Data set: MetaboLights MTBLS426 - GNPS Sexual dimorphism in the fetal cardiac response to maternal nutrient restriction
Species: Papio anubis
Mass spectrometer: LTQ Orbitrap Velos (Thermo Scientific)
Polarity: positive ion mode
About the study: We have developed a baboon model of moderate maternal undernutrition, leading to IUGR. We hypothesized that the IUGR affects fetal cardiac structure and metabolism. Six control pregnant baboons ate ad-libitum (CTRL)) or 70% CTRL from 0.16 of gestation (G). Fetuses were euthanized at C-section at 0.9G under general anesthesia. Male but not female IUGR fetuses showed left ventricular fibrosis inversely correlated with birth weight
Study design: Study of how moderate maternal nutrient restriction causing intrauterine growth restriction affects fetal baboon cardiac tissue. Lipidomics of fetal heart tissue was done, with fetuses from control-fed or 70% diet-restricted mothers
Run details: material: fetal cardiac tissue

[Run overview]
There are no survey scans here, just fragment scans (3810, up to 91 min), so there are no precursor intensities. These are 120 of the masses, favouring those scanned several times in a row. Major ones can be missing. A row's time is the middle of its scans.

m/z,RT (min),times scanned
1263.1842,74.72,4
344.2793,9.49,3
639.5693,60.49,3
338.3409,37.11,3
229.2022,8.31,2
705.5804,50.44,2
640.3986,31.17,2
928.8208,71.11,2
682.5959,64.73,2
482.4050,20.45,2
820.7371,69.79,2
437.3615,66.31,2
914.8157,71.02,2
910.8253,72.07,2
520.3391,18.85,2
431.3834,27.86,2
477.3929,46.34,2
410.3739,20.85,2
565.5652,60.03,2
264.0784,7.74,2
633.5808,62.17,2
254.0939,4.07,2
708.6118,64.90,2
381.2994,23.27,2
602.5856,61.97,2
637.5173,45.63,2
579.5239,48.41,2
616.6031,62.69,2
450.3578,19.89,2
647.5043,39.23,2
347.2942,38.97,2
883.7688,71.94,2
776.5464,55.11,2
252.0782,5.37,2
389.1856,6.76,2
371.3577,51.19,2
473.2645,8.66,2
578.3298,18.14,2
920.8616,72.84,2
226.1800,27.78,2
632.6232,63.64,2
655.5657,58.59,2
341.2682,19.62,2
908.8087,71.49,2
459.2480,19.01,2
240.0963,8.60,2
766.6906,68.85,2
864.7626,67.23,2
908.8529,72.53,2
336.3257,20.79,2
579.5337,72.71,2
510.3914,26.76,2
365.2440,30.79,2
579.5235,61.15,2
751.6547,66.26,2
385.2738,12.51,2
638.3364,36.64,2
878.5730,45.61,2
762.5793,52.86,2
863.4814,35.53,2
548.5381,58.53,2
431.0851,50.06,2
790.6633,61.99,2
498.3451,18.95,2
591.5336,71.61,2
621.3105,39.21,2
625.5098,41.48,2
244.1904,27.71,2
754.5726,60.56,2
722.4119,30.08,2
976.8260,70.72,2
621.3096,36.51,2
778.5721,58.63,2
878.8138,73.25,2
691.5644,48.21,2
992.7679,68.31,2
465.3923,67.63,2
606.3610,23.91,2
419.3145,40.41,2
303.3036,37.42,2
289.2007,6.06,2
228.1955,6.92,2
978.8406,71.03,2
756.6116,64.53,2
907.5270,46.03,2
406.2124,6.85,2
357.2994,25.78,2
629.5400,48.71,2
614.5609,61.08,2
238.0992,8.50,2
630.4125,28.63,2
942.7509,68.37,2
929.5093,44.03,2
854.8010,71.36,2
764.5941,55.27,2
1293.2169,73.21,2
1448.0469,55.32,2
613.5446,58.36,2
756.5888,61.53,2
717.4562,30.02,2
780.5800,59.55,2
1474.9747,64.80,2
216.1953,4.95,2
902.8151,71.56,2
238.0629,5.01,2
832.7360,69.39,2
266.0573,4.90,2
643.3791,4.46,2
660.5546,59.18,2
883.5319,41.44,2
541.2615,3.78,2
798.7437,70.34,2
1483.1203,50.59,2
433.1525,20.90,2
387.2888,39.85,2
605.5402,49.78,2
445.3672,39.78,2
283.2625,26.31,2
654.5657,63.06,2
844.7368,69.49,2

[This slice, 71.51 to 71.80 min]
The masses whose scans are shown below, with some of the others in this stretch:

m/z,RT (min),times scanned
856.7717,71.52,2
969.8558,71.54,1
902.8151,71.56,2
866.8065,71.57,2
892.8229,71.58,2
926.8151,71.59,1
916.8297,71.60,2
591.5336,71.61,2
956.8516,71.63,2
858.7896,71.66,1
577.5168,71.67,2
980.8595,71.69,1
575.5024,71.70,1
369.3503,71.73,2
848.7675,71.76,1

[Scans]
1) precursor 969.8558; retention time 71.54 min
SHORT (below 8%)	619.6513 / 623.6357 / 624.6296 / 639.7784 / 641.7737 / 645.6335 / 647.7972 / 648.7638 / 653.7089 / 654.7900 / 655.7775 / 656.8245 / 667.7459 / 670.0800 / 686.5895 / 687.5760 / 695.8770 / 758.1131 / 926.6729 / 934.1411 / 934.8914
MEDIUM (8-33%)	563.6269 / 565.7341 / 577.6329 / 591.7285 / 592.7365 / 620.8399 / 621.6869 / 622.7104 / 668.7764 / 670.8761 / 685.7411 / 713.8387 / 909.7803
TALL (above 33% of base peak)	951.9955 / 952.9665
Ion formula probably C61H113N2O6+. Another ion of the same compound would help confirm this.

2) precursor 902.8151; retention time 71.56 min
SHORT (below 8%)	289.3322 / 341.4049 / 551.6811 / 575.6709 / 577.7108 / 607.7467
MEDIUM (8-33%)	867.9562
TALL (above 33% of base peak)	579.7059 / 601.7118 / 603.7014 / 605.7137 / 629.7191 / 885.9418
The ion is C57H108NO6+.

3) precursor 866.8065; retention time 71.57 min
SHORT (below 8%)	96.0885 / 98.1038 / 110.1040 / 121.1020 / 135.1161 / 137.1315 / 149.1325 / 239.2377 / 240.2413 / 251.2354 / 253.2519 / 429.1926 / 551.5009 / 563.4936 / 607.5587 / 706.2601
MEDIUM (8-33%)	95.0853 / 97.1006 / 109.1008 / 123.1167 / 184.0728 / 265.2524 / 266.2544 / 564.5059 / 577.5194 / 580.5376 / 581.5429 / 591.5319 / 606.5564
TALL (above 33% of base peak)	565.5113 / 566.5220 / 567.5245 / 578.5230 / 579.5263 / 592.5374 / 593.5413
Ion formula probably C54H106NO6+. What was isolated is the M+2 isotope of that ion.

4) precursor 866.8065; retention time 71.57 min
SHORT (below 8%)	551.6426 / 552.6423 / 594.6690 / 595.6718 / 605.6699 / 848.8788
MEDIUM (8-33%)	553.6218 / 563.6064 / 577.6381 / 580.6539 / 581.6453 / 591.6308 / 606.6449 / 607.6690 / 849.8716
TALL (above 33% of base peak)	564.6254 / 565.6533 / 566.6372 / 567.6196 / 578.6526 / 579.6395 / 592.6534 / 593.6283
Ion formula probably C54H106NO6+. What was isolated is the M+2 isotope of that ion.

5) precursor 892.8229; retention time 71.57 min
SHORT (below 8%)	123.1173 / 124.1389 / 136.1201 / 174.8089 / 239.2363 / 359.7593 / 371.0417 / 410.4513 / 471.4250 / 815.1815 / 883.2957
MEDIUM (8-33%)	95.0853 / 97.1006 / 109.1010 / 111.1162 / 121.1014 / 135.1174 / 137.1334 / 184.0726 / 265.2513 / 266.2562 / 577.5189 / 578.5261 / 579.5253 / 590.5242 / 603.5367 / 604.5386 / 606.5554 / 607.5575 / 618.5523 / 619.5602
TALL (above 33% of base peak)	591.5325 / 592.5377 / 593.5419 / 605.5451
Ion formula probably C56H108NO6+. What was isolated is the M+2 isotope of that ion.

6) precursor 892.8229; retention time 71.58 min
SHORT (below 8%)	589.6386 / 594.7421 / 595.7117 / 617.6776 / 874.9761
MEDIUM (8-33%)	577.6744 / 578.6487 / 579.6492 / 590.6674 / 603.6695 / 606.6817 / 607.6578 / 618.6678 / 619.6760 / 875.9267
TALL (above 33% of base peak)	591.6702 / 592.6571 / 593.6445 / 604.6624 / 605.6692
Ion formula probably C56H108NO6+. What was isolated is the M+2 isotope of that ion.

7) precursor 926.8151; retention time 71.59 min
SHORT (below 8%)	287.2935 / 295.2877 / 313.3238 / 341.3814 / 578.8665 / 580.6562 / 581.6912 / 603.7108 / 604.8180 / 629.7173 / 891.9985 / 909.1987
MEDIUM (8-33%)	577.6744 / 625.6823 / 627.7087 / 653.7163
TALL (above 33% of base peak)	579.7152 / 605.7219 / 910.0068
Ion formula probably C59H108NO6+.

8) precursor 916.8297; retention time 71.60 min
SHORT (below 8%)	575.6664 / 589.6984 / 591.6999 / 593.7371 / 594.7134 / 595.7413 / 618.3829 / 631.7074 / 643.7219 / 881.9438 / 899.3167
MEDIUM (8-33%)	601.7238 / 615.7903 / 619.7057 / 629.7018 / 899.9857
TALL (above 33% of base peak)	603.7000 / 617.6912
Ion formula probably C58H110NO6+. A better scan would help confirm this.

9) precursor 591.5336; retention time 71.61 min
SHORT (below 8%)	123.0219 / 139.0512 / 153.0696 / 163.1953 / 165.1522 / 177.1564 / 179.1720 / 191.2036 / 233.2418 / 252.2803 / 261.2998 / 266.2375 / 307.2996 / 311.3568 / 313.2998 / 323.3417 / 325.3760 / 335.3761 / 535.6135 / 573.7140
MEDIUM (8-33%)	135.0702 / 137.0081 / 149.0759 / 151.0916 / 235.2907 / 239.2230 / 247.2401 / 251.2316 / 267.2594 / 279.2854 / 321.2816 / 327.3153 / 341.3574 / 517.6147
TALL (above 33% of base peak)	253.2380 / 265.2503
Ion formula probably C38H71O4+.

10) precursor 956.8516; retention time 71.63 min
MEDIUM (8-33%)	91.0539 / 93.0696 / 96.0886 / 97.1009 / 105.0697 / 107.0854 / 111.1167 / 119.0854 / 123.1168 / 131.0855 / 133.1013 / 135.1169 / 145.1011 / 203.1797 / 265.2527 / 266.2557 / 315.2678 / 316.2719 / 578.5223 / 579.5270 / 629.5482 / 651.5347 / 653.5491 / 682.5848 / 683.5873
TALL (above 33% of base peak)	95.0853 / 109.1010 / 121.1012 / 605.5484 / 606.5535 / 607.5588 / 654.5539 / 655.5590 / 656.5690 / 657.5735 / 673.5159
Ion formula probably C61H112NO6+. What was isolated is the M+2 isotope of that ion.

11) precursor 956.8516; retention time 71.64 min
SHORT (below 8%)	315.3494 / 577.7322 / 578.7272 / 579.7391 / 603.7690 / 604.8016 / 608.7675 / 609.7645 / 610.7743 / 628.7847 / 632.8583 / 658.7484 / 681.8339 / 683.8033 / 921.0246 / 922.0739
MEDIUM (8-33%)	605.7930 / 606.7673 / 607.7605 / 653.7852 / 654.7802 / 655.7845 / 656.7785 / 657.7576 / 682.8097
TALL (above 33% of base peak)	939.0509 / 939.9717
Ion formula probably C61H112NO6+. What was isolated is the M+2 isotope of that ion.

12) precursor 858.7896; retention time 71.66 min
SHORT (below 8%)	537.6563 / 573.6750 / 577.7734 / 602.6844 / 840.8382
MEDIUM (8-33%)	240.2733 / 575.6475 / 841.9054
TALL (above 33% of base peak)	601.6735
Ion formula probably C55H104NO5+. A better scan would help confirm this.

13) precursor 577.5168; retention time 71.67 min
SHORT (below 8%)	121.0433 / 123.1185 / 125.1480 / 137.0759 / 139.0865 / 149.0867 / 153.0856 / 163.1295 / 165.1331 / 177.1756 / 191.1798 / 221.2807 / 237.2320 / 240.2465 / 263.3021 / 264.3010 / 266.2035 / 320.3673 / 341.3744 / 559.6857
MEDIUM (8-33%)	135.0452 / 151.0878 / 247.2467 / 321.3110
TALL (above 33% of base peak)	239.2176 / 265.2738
The ion is C37H69O4+. A better scan would help confirm this. Some main peaks are unassigned, so the spectrum may be mixed.

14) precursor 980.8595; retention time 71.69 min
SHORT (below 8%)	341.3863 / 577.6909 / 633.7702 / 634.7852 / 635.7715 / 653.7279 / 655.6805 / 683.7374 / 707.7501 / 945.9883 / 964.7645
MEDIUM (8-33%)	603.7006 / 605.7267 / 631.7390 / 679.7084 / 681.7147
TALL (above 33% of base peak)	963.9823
Ion formula probably C63H114NO6+. A better scan would help confirm this. Some main peaks are unassigned, so the spectrum may be mixed.

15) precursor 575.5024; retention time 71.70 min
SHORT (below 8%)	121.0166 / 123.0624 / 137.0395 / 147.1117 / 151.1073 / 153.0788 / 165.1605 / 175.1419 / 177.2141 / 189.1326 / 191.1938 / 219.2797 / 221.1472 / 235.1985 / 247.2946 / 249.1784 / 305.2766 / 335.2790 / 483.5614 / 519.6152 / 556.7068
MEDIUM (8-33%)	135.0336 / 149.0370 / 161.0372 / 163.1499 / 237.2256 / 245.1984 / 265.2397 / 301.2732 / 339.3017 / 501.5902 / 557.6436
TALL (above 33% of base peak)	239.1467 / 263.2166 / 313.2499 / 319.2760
The ion is C37H67O4+. A better scan would help confirm this. Some main peaks are unassigned, so the spectrum may be mixed.

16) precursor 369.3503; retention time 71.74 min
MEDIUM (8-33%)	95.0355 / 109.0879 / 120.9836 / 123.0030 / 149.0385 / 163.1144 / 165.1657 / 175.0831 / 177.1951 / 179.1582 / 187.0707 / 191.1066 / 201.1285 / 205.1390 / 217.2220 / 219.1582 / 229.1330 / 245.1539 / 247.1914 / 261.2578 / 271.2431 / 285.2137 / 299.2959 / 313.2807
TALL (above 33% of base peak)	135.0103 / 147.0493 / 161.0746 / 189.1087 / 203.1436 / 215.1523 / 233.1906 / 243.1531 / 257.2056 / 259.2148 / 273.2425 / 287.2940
The ion is C27H45+. A better scan would help confirm this. Some main peaks are unassigned, so the spectrum may be mixed.

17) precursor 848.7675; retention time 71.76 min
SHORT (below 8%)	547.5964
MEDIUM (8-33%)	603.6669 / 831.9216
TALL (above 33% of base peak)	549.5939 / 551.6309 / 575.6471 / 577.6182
Ion formula probably C53H102NO6+.
Fragment ions:
  549.5939 C38H77O+
  575.6471 C41H83+

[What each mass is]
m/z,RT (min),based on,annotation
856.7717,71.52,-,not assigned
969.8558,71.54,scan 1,tentatively C61H113N2O6+
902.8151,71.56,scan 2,probably C57H108NO6+
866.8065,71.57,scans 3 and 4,perhaps an isotope peak of C54H106NO6+
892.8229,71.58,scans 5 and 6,perhaps an isotope peak of C56H108NO6+
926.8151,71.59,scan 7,tentatively C59H108NO6+
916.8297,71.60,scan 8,tentatively C58H110NO6+
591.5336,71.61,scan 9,tentatively C38H71O4+
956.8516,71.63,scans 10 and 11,perhaps an isotope peak of C61H112NO6+
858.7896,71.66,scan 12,tentatively C55H104NO5+
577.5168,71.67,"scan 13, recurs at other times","probably C37H69O4+ (the spectrum may be mixed) (perhaps background, or a peak's tail)"
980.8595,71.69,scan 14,tentatively C63H114NO6+ (the spectrum may be mixed)
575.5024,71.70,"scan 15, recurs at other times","probably C37H67O4+ (the spectrum may be mixed) (perhaps background, or a peak's tail)"
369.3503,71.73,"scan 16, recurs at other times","probably C27H45+ (the spectrum may be mixed) (perhaps background, or a peak's tail)"
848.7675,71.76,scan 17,tentatively C53H102NO6+